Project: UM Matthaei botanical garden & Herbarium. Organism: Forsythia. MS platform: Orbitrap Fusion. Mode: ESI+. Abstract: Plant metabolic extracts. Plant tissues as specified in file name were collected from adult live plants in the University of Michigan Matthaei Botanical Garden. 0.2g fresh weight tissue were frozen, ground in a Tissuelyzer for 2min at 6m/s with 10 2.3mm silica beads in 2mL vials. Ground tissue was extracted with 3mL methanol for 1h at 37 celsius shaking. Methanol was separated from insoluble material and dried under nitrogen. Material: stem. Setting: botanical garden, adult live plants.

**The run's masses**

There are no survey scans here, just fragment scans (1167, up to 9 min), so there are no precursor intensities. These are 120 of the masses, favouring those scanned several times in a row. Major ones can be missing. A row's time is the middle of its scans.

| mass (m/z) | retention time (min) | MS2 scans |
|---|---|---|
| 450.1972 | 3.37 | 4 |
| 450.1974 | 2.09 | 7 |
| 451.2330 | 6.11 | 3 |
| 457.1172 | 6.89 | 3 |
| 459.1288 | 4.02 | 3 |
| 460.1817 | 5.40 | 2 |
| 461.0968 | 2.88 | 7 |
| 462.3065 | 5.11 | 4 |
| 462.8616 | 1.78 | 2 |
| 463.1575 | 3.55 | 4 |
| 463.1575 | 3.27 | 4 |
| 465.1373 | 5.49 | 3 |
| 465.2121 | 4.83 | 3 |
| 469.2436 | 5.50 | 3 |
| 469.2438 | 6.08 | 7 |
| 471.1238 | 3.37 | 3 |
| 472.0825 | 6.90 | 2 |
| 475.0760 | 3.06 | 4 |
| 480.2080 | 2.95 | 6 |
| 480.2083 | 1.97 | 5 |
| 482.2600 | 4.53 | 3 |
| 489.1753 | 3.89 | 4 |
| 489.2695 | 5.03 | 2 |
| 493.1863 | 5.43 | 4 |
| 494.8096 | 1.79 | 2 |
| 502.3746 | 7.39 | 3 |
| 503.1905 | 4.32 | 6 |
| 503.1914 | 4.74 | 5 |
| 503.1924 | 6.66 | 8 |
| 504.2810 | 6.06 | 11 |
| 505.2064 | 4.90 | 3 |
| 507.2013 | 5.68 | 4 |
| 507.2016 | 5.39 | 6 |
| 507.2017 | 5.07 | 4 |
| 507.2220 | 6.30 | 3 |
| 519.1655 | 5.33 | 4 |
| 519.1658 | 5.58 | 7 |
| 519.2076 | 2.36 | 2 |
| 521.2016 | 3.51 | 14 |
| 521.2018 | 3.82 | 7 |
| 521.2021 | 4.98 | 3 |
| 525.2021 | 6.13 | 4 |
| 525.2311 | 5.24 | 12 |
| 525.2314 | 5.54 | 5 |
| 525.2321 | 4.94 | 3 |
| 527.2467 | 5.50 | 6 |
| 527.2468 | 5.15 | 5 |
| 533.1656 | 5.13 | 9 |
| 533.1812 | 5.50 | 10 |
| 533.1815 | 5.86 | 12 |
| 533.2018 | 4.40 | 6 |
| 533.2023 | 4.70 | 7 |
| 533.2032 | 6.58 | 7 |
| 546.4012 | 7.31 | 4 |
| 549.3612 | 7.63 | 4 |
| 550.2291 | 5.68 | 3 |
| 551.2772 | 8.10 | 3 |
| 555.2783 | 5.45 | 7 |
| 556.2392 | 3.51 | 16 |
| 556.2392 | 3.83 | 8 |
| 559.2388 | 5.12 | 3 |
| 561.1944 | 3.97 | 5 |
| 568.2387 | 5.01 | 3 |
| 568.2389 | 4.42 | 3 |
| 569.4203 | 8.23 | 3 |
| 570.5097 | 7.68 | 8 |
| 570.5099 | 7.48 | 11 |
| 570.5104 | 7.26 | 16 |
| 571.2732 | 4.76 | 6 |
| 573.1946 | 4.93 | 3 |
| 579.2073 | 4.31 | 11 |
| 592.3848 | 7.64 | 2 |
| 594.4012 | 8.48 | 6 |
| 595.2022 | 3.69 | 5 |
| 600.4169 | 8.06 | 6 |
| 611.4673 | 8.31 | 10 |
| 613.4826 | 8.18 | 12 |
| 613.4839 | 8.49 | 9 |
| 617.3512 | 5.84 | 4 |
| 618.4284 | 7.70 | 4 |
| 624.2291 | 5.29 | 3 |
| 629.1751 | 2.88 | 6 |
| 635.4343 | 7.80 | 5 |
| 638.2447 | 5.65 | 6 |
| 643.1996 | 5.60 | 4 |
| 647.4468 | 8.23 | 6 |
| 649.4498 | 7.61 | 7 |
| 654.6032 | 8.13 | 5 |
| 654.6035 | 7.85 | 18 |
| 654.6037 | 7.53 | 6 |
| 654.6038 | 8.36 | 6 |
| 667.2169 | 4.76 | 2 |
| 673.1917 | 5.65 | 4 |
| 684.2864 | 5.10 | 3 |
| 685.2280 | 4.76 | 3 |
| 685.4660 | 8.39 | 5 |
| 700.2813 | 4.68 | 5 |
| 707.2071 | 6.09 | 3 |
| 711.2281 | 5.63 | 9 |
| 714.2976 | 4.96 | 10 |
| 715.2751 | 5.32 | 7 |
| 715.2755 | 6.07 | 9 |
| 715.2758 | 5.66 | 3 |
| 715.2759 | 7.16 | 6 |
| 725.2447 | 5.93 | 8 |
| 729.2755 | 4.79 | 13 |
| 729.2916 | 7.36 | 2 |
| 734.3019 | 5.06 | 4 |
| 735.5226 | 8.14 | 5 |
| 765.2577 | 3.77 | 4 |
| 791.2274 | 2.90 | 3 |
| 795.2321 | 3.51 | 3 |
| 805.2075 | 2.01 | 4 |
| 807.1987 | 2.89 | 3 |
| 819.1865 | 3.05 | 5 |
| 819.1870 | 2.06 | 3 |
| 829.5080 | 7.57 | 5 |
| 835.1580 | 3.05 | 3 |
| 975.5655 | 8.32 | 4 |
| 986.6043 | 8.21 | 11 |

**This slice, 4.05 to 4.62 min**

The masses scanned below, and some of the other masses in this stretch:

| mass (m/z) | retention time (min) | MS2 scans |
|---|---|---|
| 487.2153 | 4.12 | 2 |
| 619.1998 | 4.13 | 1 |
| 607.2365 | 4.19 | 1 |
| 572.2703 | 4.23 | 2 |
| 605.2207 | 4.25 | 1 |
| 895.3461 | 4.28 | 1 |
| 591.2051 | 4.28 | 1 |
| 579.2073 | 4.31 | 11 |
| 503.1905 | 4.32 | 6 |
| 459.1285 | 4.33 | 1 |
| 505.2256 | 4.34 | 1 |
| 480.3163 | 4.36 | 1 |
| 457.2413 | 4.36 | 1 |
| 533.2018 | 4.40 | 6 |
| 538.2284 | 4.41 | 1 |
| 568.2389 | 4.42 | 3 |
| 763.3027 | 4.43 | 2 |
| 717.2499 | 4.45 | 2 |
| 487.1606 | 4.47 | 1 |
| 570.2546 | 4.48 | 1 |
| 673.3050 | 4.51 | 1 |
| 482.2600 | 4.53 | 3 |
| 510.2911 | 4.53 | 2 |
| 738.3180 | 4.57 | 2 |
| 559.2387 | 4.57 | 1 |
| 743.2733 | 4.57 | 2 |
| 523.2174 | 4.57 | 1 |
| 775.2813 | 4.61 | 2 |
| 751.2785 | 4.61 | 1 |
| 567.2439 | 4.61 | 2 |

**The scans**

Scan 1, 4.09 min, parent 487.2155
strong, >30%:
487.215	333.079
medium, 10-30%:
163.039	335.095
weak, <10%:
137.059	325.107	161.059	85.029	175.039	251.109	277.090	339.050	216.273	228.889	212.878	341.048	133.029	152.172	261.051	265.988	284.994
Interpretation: Ion C21H36NaO11+, likely [M+Na]+ of C21H36O11; structure open. Estimated probability 0.98.
Annotated peaks: m/z 137.059 C8H9O2+; m/z 161.059 C10H9O2+; m/z 163.039 C9H7O3+; m/z 333.079 C11H18NaO10+; m/z 335.095 C11H20NaO10+; m/z 487.215 precursor

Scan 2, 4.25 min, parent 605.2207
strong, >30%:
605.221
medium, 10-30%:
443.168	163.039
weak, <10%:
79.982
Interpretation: The ion is C28H38NaO13+. Estimated probability 0.99.
Annotated peaks: m/z 163.039 C9H7O3+; m/z 443.168 C22H28NaO8+; m/z 605.221 precursor

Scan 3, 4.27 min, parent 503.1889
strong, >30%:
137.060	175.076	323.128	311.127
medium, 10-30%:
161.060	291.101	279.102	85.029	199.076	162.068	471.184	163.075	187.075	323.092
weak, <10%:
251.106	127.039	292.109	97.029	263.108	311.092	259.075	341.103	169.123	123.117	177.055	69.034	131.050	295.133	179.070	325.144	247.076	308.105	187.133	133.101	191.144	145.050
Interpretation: The ion is C26H31O10+. Estimated probability 1.00.
Annotated peaks: m/z 85.029 C4H5O2+; m/z 97.029 C5H5O2+; m/z 123.117 C9H15+; m/z 127.039 C6H7O3+; m/z 137.060 C8H9O2+; m/z 161.060 C10H9O2+; m/z 162.068 C10H10O2+•; m/z 163.075 C10H11O2+; m/z 169.123 C10H17O2+; m/z 175.076 C11H11O2+; m/z 177.055 C10H9O3+; m/z 187.075 C12H11O2+; m/z 199.076 C13H11O2+; m/z 251.106 C17H15O2+; m/z 259.075 C18H11O2+; m/z 263.108 C18H15O2+; m/z 279.102 C18H15O3+; m/z 291.101 C19H15O3+; m/z 311.092 C18H15O5+; m/z 311.127 C19H19O4+; m/z 323.092 C19H15O5+; m/z 323.128 C20H19O4+; m/z 341.103 C19H17O6+

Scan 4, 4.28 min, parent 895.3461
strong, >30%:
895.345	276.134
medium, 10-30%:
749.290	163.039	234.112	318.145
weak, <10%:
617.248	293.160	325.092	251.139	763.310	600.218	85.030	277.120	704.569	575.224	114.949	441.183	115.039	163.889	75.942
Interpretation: Precursor loses C6H10O4 to 749.290. Small ions: 115.039 C5H7O3+. No confident formula. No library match.

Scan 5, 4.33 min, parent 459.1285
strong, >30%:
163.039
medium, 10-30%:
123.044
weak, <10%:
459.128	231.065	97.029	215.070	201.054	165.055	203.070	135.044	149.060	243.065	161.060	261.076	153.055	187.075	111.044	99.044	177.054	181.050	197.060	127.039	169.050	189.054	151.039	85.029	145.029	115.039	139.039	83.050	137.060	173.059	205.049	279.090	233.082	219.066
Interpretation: The ion is C23H23O10+. Estimated probability 0.98. Likely class: Cinnamic acids and derivatives.
Annotated peaks: m/z 97.029 C5H5O2+; m/z 123.044 C7H7O2+; m/z 163.039 C9H7O3+; m/z 215.070 C13H11O3+; m/z 231.065 C13H11O4+; m/z 459.128 precursor

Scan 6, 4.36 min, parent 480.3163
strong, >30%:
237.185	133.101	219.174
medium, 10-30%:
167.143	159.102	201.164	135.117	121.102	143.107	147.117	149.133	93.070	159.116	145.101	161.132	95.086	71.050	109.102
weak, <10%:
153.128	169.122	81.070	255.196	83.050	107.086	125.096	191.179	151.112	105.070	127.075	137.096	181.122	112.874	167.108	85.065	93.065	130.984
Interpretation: Ion C23H46NO9+, likely [M+NH4]+ of C23H42O9; structure open. Estimated probability 0.91.
Annotated peaks: m/z 71.050 C4H7O+; m/z 81.070 C6H9+; m/z 83.050 C5H7O+; m/z 93.070 C7H9+; m/z 95.086 C7H11+; m/z 105.070 C8H9+; m/z 107.086 C8H11+; m/z 109.102 C8H13+; m/z 121.102 C9H13+; m/z 125.096 C8H13O+; m/z 127.075 C7H11O2+; m/z 133.101 C10H13+; m/z 135.117 C10H15+; m/z 137.096 C9H13O+; m/z 143.107 C8H15O2+; m/z 145.101 C11H13+; m/z 147.117 C11H15+; m/z 149.133 C11H17+; m/z 151.112 C10H15O+; m/z 153.128 C10H17O+; m/z 159.102 C8H15O3+; m/z 159.116 C12H15+; m/z 161.132 C12H17+; m/z 167.143 C11H19O+; m/z 169.122 C10H17O2+; m/z 181.122 C11H17O2+; m/z 191.179 C14H23+; m/z 201.164 C15H21+; m/z 219.174 C15H23O+; m/z 237.185 C15H25O2+; m/z 255.196 C15H27O3+

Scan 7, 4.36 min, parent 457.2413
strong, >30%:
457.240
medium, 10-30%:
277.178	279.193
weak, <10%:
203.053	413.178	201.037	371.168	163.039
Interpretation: Ion C21H38NaO9+, likely [M+Na]+ of C21H38O9; structure open. Estimated probability 0.98.
Annotated peaks: m/z 163.039 C9H7O3+; m/z 201.037 C6H10NaO6+; m/z 203.053 C6H12NaO6+; m/z 277.178 C15H26NaO3+; m/z 279.193 C15H28NaO3+; m/z 371.168 C16H28NaO8+ (C5H10O lost); m/z 413.178 C18H30NaO9+ (C3H8 lost); m/z 457.240 precursor

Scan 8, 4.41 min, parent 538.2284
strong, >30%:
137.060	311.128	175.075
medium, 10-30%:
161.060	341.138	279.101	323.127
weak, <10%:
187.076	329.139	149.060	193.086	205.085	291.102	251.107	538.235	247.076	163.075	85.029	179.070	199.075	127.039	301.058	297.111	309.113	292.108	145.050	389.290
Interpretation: [M+NH4]+ of C26H32O11; a weak lead is COc1cc(C2Oc3c(OC)cc(C=CCO)cc3C2COC2OC(CO)C(O)C(O)C2O)ccc1O or something close to it. Estimated probability 0.51. Likely class: 2-arylbenzofuran flavonoids.
Annotated peaks: m/z 137.060 C8H9O2+; m/z 149.060 C9H9O2+; m/z 161.060 C10H9O2+; m/z 175.075 C11H11O2+; m/z 187.076 C12H11O2+; m/z 193.086 C11H13O3+; m/z 205.085 C12H13O3+; m/z 251.107 C17H15O2+; m/z 279.101 C18H15O3+; m/z 291.102 C19H15O3+; m/z 311.128 C19H19O4+; m/z 329.139 C19H21O5+; m/z 341.138 C20H21O5+

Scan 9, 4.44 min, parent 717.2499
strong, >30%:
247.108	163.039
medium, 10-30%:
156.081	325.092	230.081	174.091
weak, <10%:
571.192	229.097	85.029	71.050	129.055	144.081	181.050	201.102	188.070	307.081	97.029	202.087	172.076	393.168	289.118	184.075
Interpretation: Small ions: 156.081 C11H10N+, 85.029 C4H5O2+, 71.050 C4H7O+. Tentative formulas, best first: C34H41N2O15+ 0.14. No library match.

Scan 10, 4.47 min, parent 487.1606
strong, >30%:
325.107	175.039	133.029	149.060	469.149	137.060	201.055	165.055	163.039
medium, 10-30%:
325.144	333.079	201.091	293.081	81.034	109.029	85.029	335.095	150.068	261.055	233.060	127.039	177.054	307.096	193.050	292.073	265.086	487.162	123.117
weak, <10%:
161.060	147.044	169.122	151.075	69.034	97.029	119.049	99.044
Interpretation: Ion formula probably C25H27O10+. Estimated probability 0.56.
Annotated peaks: m/z 69.034 C4H5O+; m/z 81.034 C5H5O+; m/z 85.029 C4H5O2+; m/z 97.029 C5H5O2+; m/z 99.044 C5H7O2+; m/z 109.029 C6H5O2+; m/z 119.049 C8H7O+; m/z 123.117 C9H15+; m/z 127.039 C6H7O3+; m/z 133.029 C8H5O2+; m/z 137.060 C8H9O2+; m/z 147.044 C9H7O2+; m/z 149.060 C9H9O2+; m/z 150.068 C9H10O2+•; m/z 151.075 C9H11O2+; m/z 161.060 C10H9O2+; m/z 163.039 C9H7O3+; m/z 165.055 C9H9O3+; m/z 169.122 C10H17O2+; m/z 175.039 C10H7O3+; m/z 177.054 C10H9O3+; m/z 193.050 C10H9O4+; m/z 201.055 C12H9O3+; m/z 201.091 C13H13O2+; m/z 233.060 C16H9O2+; m/z 261.055 C17H9O3+; m/z 265.086 C17H13O3+; m/z 292.073 C18H12O4+•; m/z 293.081 C18H13O4+; m/z 307.096 C19H15O4+; m/z 325.107 C19H17O5+; m/z 325.144 C20H21O4+; m/z 469.149 C25H25O9+ (H2O lost); m/z 487.162 precursor

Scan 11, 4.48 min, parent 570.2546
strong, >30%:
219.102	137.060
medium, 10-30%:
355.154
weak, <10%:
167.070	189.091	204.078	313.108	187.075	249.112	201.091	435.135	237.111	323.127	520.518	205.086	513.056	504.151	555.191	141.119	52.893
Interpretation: [M+NH4]+ of C27H36O12; a weak lead is COc1cc(CC2COC(c3cc(OC)c(OC4OC(CO)C(O)C(O)C4O)c(OC)c3)C2CO)ccc1O or something close to it. Estimated probability 0.51. Likely class: Lignan glycosides.
Annotated peaks: m/z 137.060 C8H9O2+; m/z 167.070 C9H11O3+; m/z 187.075 C12H11O2+; m/z 189.091 C12H13O2+; m/z 219.102 C13H15O3+; m/z 249.112 C14H17O4+; m/z 313.108 C18H17O5+

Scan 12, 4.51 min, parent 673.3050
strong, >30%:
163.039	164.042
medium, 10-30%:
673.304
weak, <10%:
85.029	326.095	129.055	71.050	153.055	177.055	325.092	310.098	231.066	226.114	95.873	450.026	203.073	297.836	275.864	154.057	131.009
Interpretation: The ion is C32H49O15+. This scan alone may not settle the call. Estimated probability 0.94.
Annotated peaks: m/z 71.050 C4H7O+; m/z 85.029 C4H5O2+; m/z 129.055 C6H9O3+; m/z 163.039 C9H7O3+; m/z 673.304 precursor

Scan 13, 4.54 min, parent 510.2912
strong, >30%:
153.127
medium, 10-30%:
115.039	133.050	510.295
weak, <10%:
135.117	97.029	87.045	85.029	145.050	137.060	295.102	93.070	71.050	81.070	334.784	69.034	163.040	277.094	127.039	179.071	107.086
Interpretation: Ion formula probably C23H44NO11+. Estimated probability 0.61.
Annotated peaks: m/z 115.039 C5H7O3+; m/z 133.050 C5H9O4+; m/z 135.117 C10H15+; m/z 153.127 C10H17O+; m/z 510.295 precursor

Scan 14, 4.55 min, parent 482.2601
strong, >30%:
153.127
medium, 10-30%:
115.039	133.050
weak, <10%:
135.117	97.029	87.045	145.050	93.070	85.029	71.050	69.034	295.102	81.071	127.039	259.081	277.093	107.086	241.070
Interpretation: Ion C21H40NO11+, likely [M+NH4]+ of C21H36O11; structure open. Estimated probability 0.98.
Candidates for C21H36O11 [M+NH4]+, with the chance of each: 13% C=CC1(C)CCC(C(C)(C)OC2OC(COC3OCC(O)(CO)C3O)C(O)C(O)C2O)O1; 4% CC1(C)C2CCC(O)(COC3OC(COC4OCC(O)(CO)C4O)C(O)C(O)C3O)C1C2; 4% CC1(C)OC2(C)CCC1CC2OC1OC(COC2OCC(O)(CO)C2O)C(O)C(O)C1O; 4% Linalool oxide D 3-[apiosyl-(1->6)-glucoside], C=CC1(C)CCC(OC2OC(COC3OCC(O)(CO)C3O)C(O)C(O)C2O)C(C)(C)O1; 75% not listed
Annotated peaks: m/z 87.045 C4H7O2+; m/z 97.029 C5H5O2+; m/z 115.039 C5H7O3+; m/z 133.050 C5H9O4+; m/z 135.117 C10H15+; m/z 153.127 C10H17O+

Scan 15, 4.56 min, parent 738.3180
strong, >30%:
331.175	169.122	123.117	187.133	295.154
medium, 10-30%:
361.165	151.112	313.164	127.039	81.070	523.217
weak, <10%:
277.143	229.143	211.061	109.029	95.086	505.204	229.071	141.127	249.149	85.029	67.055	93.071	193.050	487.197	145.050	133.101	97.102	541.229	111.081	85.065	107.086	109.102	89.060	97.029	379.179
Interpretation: Ion C32H52NO18+, likely [M+NH4]+ of C32H48O18; structure open. Estimated probability 0.99.
Annotated peaks: m/z 81.070 C6H9+; m/z 95.086 C7H11+; m/z 109.029 C6H5O2+; m/z 123.117 C9H15+; m/z 127.039 C6H7O3+; m/z 141.127 C9H17O+; m/z 151.112 C10H15O+; m/z 169.122 C10H17O2+; m/z 187.133 C10H19O3+; m/z 211.061 C10H11O5+; m/z 229.071 C10H13O6+; m/z 229.143 C12H21O4+; m/z 277.143 C16H21O4+; m/z 295.154 C16H23O5+; m/z 313.164 C16H25O6+; m/z 331.175 C16H27O7+; m/z 361.165 C20H25O6+

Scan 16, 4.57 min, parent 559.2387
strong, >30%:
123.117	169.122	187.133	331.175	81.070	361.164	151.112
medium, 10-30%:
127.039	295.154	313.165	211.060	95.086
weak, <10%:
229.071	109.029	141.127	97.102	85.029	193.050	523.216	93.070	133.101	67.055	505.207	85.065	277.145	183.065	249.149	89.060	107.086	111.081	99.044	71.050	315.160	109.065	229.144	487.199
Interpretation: Ion C26H39O13+, likely [M+H]+ of C26H38O13; structure open. Estimated probability 0.97.
Annotated peaks: m/z 81.070 C6H9+; m/z 85.029 C4H5O2+; m/z 93.070 C7H9+; m/z 95.086 C7H11+; m/z 97.102 C7H13+; m/z 109.029 C6H5O2+; m/z 123.117 C9H15+; m/z 127.039 C6H7O3+; m/z 141.127 C9H17O+; m/z 151.112 C10H15O+; m/z 169.122 C10H17O2+; m/z 187.133 C10H19O3+; m/z 193.050 C10H9O4+; m/z 211.060 C10H11O5+; m/z 229.071 C10H13O6+; m/z 295.154 C16H23O5+; m/z 313.165 C16H25O6+; m/z 331.175 C16H27O7+; m/z 361.164 C20H25O6+; m/z 523.216 C26H35O11+ (2 H2O lost)

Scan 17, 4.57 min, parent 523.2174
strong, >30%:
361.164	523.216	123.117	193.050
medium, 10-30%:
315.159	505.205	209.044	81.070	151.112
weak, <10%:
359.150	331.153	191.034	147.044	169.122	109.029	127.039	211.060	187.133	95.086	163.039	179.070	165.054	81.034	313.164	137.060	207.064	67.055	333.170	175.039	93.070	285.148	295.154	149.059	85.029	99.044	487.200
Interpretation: Comes out with scan 16, and the two masses fit one molecule, C26H38O13, as [M+H]+ there and [M+H-2H2O]+ here. So this ion is probably C26H35O11+.
Annotated peaks: m/z 81.034 C5H5O+; m/z 81.070 C6H9+; m/z 95.086 C7H11+; m/z 109.029 C6H5O2+; m/z 123.117 C9H15+; m/z 127.039 C6H7O3+; m/z 147.044 C9H7O2+; m/z 151.112 C10H15O+; m/z 163.039 C9H7O3+; m/z 165.054 C9H9O3+; m/z 169.122 C10H17O2+; m/z 179.070 C10H11O3+; m/z 187.133 C10H19O3+; m/z 191.034 C10H7O4+; m/z 193.050 C10H9O4+; m/z 209.044 C10H9O5+; m/z 211.060 C10H11O5+; m/z 313.164 C16H25O6+; m/z 315.159 C19H23O4+; m/z 331.153 C19H23O5+; m/z 359.150 C20H23O6+; m/z 361.164 C20H25O6+; m/z 505.205 C26H33O10+ (H2O lost); m/z 523.216 precursor

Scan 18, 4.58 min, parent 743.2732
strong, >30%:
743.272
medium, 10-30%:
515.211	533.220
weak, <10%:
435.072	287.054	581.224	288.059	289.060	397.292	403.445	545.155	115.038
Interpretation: Appears at about the same time as scan 15, and the two masses fit one molecule, C32H48O18, as [M+NH4]+ there and [M+Na]+ here. The ion is then C32H48NaO18+.
Annotated peaks: m/z 115.038 C3H8NaO3+; m/z 288.059 C13H13NaO6+•; m/z 397.292 C21H42NaO5+; m/z 533.220 C22H38NaO13+; m/z 581.224 C28H37O13+; m/z 743.272 precursor

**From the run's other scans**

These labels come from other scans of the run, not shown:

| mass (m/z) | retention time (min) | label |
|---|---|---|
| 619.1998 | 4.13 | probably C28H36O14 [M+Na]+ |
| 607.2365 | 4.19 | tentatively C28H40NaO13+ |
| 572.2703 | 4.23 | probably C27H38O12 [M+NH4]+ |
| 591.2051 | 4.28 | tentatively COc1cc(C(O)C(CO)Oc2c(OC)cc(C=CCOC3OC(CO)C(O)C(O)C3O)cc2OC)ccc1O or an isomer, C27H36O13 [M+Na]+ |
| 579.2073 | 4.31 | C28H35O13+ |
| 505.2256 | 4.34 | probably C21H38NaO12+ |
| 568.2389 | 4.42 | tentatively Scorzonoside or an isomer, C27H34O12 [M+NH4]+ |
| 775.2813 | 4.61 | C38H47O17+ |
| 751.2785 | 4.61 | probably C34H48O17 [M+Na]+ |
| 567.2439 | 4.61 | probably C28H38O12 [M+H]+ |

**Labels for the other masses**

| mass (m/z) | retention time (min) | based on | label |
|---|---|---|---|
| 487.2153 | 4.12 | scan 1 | probably C21H36O11 [M+Na]+ |
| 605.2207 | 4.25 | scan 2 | C28H38NaO13+ |
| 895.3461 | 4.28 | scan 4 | unlabelled |
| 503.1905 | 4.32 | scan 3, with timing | probably [M+H-H2O]+ of the molecule that gives 538.2284 (C26H32O11) |
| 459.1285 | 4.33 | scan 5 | C23H23O10+ |
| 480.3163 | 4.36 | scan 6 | probably C23H42O9 [M+NH4]+ |
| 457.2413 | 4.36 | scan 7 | probably C21H38O9 [M+Na]+ |
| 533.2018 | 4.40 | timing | probably [M+H-H2O]+ of the molecule that gives 568.2389 (tentatively Scorzonoside or an isomer) |
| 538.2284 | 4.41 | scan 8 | tentatively COc1cc(C2Oc3c(OC)cc(C=CCO)cc3C2COC2OC(CO)C(O)C(O)C2O)ccc1O or an isomer, C26H32O11 [M+NH4]+ |
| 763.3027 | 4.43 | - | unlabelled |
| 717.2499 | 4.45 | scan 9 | unlabelled |
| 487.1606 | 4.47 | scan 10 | tentatively C25H27O10+ |
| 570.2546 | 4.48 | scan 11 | tentatively COc1cc(CC2COC(c3cc(OC)c(OC4OC(CO)C(O)C(O)C4O)c(OC)c3)C2CO)ccc1O or an isomer, C27H36O12 [M+NH4]+ |
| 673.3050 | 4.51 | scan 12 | probably C32H49O15+ |
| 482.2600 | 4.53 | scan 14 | probably C21H36O11 [M+NH4]+ |
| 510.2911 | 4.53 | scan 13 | tentatively C23H44NO11+ |
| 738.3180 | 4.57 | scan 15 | probably C32H48O18 [M+NH4]+ |
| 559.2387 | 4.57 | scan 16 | probably C26H38O13 [M+H]+ |
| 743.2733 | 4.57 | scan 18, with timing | probably [M+Na]+ of the molecule that gives 738.3180 (C32H48O18) |
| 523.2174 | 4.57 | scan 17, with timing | probably [M+H-2H2O]+ of the molecule that gives 559.2387 (C26H38O13) |

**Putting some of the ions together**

- At 4.41 min, 2 masses probably come from one molecule, tentatively COc1cc(C2Oc3c(OC)cc(C=CCO)cc3C2COC2OC(CO)C(O)C(O)C2O)ccc1O or an isomer (C26H32O11): 538.2284 [M+NH4]+ and 503.1905 [M+H-H2O]+.
- At 4.42 min, 2 masses probably come from one molecule, tentatively Scorzonoside or an isomer (C27H34O12): 568.2389 [M+NH4]+ and 533.2018 [M+H-H2O]+.
- At 4.57 min, 2 masses probably come from one molecule, C32H48O18: 738.3180 [M+NH4]+ and 743.2733 [M+Na]+.
- At 4.57 min, 2 masses probably come from one molecule, C26H38O13: 559.2387 [M+H]+ and 523.2174 [M+H-2H2O]+.